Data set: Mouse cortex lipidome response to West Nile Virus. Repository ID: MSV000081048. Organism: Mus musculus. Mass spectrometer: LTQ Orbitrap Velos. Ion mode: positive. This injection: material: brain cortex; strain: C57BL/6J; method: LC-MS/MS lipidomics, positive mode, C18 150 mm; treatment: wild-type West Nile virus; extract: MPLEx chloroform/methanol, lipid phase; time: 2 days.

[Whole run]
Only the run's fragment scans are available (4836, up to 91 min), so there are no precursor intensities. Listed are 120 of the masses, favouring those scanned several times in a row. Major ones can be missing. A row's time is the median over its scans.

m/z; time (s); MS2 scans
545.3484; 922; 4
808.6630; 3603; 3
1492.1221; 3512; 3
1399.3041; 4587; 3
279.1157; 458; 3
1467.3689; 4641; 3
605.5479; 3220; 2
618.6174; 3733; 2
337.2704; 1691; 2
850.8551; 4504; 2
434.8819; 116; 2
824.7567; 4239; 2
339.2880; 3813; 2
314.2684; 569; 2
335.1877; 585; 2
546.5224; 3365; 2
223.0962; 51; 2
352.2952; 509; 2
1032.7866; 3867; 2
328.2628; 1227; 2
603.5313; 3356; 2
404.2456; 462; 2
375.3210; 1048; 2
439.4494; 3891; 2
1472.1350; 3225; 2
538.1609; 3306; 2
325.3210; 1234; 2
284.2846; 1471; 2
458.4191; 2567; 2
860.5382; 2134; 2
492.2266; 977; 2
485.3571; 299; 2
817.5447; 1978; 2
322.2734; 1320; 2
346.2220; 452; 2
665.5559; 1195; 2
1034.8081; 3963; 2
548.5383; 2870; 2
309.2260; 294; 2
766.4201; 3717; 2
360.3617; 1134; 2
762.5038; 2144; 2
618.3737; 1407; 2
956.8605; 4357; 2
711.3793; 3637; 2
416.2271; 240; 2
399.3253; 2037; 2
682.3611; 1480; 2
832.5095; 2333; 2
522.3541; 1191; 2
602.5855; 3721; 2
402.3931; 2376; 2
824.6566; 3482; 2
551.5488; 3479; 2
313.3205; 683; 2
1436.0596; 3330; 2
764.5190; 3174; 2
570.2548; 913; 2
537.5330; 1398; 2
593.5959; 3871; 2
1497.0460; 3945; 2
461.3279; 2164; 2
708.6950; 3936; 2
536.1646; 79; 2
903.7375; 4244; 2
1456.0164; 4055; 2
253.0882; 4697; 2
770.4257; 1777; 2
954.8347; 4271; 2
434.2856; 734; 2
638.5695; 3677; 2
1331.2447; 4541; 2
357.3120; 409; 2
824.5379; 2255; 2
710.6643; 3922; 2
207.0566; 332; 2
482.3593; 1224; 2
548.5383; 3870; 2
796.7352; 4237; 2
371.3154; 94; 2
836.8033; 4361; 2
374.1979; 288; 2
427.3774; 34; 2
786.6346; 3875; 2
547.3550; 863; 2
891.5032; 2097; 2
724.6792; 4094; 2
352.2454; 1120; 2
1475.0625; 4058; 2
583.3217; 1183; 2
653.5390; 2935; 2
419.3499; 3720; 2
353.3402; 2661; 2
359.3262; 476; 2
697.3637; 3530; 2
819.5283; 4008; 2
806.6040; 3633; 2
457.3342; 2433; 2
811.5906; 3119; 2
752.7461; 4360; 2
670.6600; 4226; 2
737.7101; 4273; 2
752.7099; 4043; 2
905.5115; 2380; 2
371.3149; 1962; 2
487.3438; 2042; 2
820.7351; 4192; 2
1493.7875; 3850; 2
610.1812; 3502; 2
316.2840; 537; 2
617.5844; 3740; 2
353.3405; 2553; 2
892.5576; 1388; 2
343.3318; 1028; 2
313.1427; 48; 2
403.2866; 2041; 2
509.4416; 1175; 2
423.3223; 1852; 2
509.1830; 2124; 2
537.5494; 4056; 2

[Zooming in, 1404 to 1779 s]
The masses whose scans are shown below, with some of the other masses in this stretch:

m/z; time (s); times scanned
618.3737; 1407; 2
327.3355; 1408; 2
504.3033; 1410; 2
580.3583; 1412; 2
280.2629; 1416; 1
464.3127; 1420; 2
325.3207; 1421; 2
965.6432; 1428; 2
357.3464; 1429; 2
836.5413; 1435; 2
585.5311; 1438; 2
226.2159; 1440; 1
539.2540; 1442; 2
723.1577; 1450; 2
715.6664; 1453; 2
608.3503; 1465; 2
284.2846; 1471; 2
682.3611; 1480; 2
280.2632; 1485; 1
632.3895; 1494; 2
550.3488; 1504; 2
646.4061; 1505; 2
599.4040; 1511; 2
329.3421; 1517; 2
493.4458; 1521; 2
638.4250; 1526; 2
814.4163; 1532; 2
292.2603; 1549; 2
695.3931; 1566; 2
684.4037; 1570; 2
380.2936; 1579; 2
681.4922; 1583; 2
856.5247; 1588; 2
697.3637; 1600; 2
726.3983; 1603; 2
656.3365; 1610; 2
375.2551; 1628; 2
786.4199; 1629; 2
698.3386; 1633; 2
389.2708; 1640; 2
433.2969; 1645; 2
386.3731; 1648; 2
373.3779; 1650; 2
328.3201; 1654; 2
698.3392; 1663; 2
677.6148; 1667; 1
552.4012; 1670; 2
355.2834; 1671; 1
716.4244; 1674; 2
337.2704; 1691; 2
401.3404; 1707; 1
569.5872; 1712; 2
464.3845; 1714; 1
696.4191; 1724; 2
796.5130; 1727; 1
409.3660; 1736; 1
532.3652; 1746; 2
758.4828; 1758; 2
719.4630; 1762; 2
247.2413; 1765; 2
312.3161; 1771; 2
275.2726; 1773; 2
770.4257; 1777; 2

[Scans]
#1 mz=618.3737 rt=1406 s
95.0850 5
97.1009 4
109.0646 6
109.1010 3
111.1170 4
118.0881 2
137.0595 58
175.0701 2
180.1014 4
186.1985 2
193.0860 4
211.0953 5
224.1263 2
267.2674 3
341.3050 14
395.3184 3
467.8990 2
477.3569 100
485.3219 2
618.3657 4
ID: The ion is C31H57NO9P+. Likely class: Glycerophospholipids.
Peaks:
  95.0850 C7H11+
  109.0646 C7H9O+
  111.1170 C8H15+
  137.0595 C8H9O2+
  180.1014 C10H14NO2+
  193.0860 C11H13O3+
  341.3050 C21H41O3+
  477.3569 C29H49O5+

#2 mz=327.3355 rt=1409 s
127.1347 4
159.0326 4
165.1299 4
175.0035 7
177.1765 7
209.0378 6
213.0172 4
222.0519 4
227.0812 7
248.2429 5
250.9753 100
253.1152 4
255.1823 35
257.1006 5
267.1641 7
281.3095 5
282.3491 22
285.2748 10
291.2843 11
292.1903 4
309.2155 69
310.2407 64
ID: The ion is C20H43N2O+. A better scan would help confirm this. Much of the strong signal is not assigned to this ion.

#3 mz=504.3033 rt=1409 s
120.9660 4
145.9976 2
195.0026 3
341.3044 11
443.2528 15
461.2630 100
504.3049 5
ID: [M+Na]+ of LPE 18:0, C23H48NO7P; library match, given at the level the spectrum supports. Branching and the place of the chain on the backbone are not determined. Class: lysophosphatidylethanolamine.
Peaks:
  145.9976 C2H6NNaO3P+
  195.0026 C3H9NaO6P+
  341.3044 C21H41O3+
  443.2528 C21H41NaO6P+
  461.2630 C21H43NaO7P+
  504.3049 C23H48NNaO7P+ (precursor)

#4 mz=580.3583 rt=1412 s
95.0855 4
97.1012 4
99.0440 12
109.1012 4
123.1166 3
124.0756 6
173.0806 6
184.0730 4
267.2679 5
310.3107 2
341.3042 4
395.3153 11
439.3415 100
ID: The ion is C28H55NO9P+. Likely class: Glycerophospholipids.
Peaks:
  95.0855 C7H11+
  99.0440 C5H7O2+
  124.0756 C7H10NO+
  173.0806 C8H13O4+
  184.0730 C5H15NO4P+
  267.2679 C18H35O+
  341.3042 C21H41O3+
  395.3153 C24H43O4+
  439.3415 C26H47O5+

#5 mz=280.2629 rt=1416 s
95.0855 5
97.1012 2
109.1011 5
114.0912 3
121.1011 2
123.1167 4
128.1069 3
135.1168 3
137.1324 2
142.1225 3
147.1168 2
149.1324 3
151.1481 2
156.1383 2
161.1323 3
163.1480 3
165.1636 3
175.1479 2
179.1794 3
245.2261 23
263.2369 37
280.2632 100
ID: The ion is C18H34NO+. Likely class: Fatty Acyls.
Peaks:
  95.0855 C7H11+
  97.1012 C7H13+
  109.1011 C8H13+
  114.0912 C6H12NO+
  121.1011 C9H13+
  123.1167 C9H15+
  128.1069 C7H14NO+
  135.1168 C10H15+
  137.1324 C10H17+
  142.1225 C8H16NO+
  147.1168 C11H15+
  149.1324 C11H17+
  151.1481 C11H19+
  156.1383 C9H18NO+
  163.1480 C12H19+
  165.1636 C12H21+
  179.1794 C13H23+
  245.2261 C18H29+
  263.2369 C18H31O+
  280.2632 C18H34NO+ (precursor)

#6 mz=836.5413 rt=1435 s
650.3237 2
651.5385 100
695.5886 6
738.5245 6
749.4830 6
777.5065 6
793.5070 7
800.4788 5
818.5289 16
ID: Level 3: PS 40:6 | C46H78NO10P | [M+H]+. Sum composition; the individual chains are not resolved.
Peaks:
  777.5065 C44H74O9P+
  818.5289 C46H77NO9P+

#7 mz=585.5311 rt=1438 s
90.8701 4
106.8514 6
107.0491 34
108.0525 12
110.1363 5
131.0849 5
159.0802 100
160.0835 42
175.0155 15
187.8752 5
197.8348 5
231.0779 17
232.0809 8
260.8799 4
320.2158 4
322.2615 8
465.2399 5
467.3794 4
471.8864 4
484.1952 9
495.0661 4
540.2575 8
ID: The ion is C36H70N2NaO2+. Another ion of the same compound would help confirm this.
Peaks:
  107.0491 C7H7O+
  131.0849 C10H11+
  159.0802 C11H11O+

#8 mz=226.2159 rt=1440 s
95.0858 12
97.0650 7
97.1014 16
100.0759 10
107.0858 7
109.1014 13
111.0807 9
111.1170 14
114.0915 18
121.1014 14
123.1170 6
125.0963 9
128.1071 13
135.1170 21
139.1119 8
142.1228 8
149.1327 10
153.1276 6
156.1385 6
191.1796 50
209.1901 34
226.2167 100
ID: The ion is C14H28NO+. Likely class: Fatty Acyls.
Peaks:
  95.0858 C7H11+
  97.0650 C6H9O+
  97.1014 C7H13+
  100.0759 C5H10NO+
  107.0858 C8H11+
  109.1014 C8H13+
  111.0807 C7H11O+
  111.1170 C8H15+
  114.0915 C6H12NO+
  121.1014 C9H13+
  123.1170 C9H15+
  125.0963 C8H13O+
  128.1071 C7H14NO+
  139.1119 C9H15O+
  142.1228 C8H16NO+
  149.1327 C11H17+
  153.1276 C10H17O+
  156.1385 C9H18NO+
  191.1796 C14H23+
  209.1901 C14H25O+
  226.2167 C14H28NO+ (precursor)

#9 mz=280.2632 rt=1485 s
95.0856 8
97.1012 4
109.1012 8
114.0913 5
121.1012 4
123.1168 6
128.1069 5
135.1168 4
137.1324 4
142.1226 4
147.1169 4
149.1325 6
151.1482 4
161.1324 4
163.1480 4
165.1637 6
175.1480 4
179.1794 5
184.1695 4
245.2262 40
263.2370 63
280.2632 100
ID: The ion is C18H34NO+. Likely class: Fatty Acyls.
Peaks:
  95.0856 C7H11+
  97.1012 C7H13+
  109.1012 C8H13+
  114.0913 C6H12NO+
  121.1012 C9H13+
  123.1168 C9H15+
  128.1069 C7H14NO+
  135.1168 C10H15+
  137.1324 C10H17+
  142.1226 C8H16NO+
  147.1169 C11H15+
  149.1325 C11H17+
  151.1482 C11H19+
  163.1480 C12H19+
  165.1637 C12H21+
  179.1794 C13H23+
  184.1695 C11H22NO+
  245.2262 C18H29+
  263.2370 C18H31O+
  280.2632 C18H34NO+ (precursor)

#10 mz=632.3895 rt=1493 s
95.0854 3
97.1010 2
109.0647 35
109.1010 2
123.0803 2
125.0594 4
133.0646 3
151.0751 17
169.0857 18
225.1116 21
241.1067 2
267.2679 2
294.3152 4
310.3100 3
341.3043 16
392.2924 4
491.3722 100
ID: The ion is C32H59NO9P+. Likely class: Glycerophospholipids.
Peaks:
  109.0647 C7H9O+
  151.0751 C9H11O2+
  169.0857 C9H13O3+
  225.1116 C12H17O4+
  341.3043 C21H41O3+
  392.2924 C20H43NO4P+
  491.3722 C30H51O5+

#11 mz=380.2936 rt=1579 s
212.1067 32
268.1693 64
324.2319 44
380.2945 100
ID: C26H38NO+; most likely C26H37NO as [M+H]+. No structure assigned.
Ranked candidates for C26H37NO [M+H]+:
  22% 2-phenyl-N-(2,4,6-tritert-butylphenyl)acetamide, CC(C)(C)c1cc(C(C)(C)C)c(NC(=O)Cc2ccccc2)c(C(C)(C)C)c1
  4% Cc1ccc(C(=O)Nc2c(C(C)(C)C)cc(C(C)(C)C)cc2C(C)(C)C)cc1 (in silico)
  74% not listed
Peaks:
  212.1067 C14H14NO+
  268.1693 C18H22NO+
  324.2319 C22H30NO+
  380.2945 C26H38NO+ (precursor)

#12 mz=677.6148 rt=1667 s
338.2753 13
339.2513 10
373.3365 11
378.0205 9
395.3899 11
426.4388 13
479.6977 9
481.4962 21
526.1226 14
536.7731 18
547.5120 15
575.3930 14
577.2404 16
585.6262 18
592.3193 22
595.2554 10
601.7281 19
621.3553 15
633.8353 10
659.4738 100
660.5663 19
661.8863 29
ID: Tentative composition C40H82N2NaO4+. Another ion of the same compound would help confirm this.

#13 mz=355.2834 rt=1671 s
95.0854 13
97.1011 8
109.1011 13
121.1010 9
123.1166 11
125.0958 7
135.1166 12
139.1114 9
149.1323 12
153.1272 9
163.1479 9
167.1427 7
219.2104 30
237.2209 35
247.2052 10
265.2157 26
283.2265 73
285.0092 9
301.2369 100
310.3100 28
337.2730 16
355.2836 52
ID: The ion is C21H39O4+.
Ranked candidates for C21H38O4 [M+H]+:
  25% 1,6-dioxacyclotricosane-7,23-dione, O=C1CCCCCCCCCCCCCCCC(=O)OCCCCO1
  75% not listed
Peaks:
  95.0854 C7H11+
  97.1011 C7H13+
  109.1011 C8H13+
  121.1010 C9H13+
  123.1166 C9H15+
  125.0958 C8H13O+
  135.1166 C10H15+
  139.1114 C9H15O+
  149.1323 C11H17+
  153.1272 C10H17O+
  163.1479 C12H19+
  167.1427 C11H19O+
  219.2104 C16H27+
  237.2209 C16H29O+
  265.2157 C17H29O2+
  283.2265 C17H31O3+
  301.2369 C17H33O4+
  337.2730 C21H37O3+
  355.2836 C21H39O4+ (precursor)

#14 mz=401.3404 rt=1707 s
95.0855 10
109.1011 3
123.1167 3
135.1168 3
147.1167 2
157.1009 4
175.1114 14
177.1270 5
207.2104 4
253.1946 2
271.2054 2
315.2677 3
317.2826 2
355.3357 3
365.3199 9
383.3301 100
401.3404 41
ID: The ion is C27H45O2+. Likely class: Steroids and steroid derivatives.
Peaks:
  95.0855 C7H11+
  157.1009 C12H13+
  175.1114 C12H15O+
  177.1270 C12H17O+
  365.3199 C27H41+
  383.3301 C27H43O+
  401.3404 C27H45O2+ (precursor)

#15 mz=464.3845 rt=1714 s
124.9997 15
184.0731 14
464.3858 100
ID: The ion is C25H55NO4P+.
Peaks:
  124.9997 C2H6O4P+
  184.0731 C5H15NO4P+
  464.3858 C25H55NO4P+ (precursor)

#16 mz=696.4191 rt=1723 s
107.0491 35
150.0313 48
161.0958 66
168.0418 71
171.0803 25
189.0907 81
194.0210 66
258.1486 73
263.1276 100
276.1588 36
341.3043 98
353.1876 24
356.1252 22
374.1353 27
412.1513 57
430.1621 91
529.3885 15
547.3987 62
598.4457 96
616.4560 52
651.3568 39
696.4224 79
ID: Mass differences fit HPO3 to 616.4560, H3PO4 to 598.4457. Fragments with one fitting formula: 107.0491 C7H7O+. Formula candidates: C37H63NO9P+, score 0.19. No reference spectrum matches.

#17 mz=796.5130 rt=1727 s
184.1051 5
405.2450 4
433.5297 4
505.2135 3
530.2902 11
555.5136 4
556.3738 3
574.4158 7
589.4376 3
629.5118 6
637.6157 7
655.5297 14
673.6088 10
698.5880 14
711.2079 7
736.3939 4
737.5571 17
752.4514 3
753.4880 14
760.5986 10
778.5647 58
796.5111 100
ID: Tentative composition C43H75NO10P+. A better scan would help confirm this.

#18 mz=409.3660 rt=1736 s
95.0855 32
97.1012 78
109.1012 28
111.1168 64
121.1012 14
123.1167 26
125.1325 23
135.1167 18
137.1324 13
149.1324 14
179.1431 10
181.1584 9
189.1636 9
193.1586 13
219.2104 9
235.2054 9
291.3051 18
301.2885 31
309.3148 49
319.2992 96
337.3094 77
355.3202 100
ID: The ion is C26H49O3+.
Peaks:
  95.0855 C7H11+
  97.1012 C7H13+
  109.1012 C8H13+
  111.1168 C8H15+
  121.1012 C9H13+
  123.1167 C9H15+
  125.1325 C9H17+
  135.1167 C10H15+
  137.1324 C10H17+
  149.1324 C11H17+
  179.1431 C12H19O+
  181.1584 C12H21O+
  189.1636 C14H21+
  193.1586 C13H21O+
  219.2104 C16H27+
  235.2054 C16H27O+
  291.3051 C21H39+
  309.3148 C21H41O+
  319.2992 C22H39O+
  337.3094 C22H41O2+
  355.3202 C22H43O3+

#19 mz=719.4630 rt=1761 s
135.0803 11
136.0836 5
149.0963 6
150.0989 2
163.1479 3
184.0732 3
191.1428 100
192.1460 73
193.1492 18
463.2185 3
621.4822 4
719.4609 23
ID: Fragments with one fitting formula: 149.0963 C10H13O+, 135.0803 C9H11O+. Formula: undetermined. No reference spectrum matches.

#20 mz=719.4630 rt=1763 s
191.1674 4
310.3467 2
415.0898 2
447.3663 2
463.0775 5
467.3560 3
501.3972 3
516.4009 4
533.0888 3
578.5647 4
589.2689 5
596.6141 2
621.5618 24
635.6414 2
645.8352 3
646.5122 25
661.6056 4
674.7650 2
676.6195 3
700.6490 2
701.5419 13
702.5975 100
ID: Tentative composition C42H61N4O6+. The selected precursor is its M+2 isotope peak.

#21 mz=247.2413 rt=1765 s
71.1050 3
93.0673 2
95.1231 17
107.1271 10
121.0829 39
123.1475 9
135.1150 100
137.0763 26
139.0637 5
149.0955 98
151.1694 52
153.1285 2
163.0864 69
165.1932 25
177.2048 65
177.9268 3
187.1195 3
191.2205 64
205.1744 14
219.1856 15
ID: The ion is C18H31+. A better scan would help confirm this. Much of the strong signal is not assigned to this ion.

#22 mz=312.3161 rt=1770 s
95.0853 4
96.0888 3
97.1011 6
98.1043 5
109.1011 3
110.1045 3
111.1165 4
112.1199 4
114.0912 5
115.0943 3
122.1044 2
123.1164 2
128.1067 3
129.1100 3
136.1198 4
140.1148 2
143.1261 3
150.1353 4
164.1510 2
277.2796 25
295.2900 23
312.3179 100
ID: Mass differences fit NH3 to 295.2900, H2O + NH3 to 277.2796. Fragments with one fitting formula: 111.1165 C8H15+, 109.1011 C8H13+, 97.1011 C7H13+, 95.0853 C7H11+. Formula: undetermined. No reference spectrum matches.

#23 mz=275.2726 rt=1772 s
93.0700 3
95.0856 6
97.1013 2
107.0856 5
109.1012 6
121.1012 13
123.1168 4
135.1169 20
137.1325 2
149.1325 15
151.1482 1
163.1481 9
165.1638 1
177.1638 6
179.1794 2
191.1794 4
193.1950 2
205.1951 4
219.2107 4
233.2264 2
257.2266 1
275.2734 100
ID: The ion is C20H35+. Likely class: Unsaturated hydrocarbons.
Peaks:
  93.0700 C7H9+
  95.0856 C7H11+
  97.1013 C7H13+
  107.0856 C8H11+
  109.1012 C8H13+
  121.1012 C9H13+
  123.1168 C9H15+
  135.1169 C10H15+
  137.1325 C10H17+
  149.1325 C11H17+
  151.1482 C11H19+
  163.1481 C12H19+
  165.1638 C12H21+
  177.1638 C13H21+
  179.1794 C13H23+
  191.1794 C14H23+
  193.1950 C14H25+
  205.1951 C15H25+
  219.2107 C16H27+
  233.2264 C17H29+
  275.2734 C20H35+ (precursor)

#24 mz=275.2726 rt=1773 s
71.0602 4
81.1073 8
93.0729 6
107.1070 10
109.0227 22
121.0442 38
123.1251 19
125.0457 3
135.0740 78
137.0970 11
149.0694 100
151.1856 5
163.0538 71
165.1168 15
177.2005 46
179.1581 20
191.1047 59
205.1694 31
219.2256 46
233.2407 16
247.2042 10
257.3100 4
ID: The ion is C20H35+. A better scan would help confirm this. Much of the strong signal is not assigned to this ion.

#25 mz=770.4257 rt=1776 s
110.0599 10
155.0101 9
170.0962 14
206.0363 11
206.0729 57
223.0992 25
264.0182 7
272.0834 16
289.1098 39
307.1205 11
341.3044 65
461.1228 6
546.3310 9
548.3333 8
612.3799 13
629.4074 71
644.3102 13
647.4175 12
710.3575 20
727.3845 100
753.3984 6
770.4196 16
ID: Mass differences fit C2H8NO4P to 629.4074. Fragments with one fitting formula: 170.0962 C12H12N+, 110.0599 C6H8NO+. Formula: undetermined. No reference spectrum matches.

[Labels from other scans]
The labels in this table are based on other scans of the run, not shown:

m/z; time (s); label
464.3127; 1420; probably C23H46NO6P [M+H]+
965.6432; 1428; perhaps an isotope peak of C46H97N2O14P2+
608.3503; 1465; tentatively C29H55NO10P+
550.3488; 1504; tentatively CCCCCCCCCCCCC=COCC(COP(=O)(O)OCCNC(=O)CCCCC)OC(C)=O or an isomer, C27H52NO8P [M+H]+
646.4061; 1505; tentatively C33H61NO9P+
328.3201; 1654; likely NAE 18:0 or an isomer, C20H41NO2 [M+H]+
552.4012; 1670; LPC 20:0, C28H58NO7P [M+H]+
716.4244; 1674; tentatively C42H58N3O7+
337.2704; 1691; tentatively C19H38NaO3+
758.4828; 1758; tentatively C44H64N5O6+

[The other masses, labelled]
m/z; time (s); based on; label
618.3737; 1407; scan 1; C31H57NO9P+
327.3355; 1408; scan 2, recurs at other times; probably C20H43N2O+ (the spectrum may be mixed) (perhaps background, or a peak's tail)
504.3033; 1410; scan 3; putatively LPE 18:0, C23H48NO7P [M+Na]+
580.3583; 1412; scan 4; C28H55NO9P+
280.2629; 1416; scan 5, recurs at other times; C18H34NO+ (perhaps background, or a peak's tail)
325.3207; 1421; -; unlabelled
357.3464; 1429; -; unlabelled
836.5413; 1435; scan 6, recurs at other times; PS 40:6, C46H78NO10P [M+H]+ (perhaps background, or a peak's tail)
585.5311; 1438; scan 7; probably C36H70N2NaO2+
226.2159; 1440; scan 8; C14H28NO+
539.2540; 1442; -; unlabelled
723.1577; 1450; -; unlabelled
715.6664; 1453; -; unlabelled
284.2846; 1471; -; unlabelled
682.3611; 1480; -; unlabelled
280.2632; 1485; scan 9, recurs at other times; C18H34NO+ (perhaps background, or a peak's tail)
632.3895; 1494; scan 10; C32H59NO9P+
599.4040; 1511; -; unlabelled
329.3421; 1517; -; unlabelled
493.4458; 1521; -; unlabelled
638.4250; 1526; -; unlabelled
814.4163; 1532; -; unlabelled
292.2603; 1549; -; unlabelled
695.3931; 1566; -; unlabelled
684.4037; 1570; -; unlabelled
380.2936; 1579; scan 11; probably C26H37NO [M+H]+
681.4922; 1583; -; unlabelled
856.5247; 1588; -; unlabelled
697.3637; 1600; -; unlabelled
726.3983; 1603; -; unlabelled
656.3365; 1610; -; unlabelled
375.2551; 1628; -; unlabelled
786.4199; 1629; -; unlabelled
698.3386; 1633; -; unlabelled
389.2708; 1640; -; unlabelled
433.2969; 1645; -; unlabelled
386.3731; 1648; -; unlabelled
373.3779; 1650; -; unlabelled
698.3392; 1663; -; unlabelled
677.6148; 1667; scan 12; tentatively C40H82N2NaO4+
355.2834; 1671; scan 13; C21H39O4+
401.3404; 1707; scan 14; C27H45O2+
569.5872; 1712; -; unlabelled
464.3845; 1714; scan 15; C25H55NO4P+
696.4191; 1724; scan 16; unlabelled
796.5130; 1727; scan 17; tentatively C43H75NO10P+
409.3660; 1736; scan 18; C26H49O3+
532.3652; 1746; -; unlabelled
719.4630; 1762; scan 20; perhaps an isotope peak of C42H61N4O6+
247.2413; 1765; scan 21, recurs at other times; probably C18H31+ (the spectrum may be mixed) (perhaps background, or a peak's tail)
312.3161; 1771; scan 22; unlabelled
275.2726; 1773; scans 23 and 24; C20H35+
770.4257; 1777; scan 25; unlabelled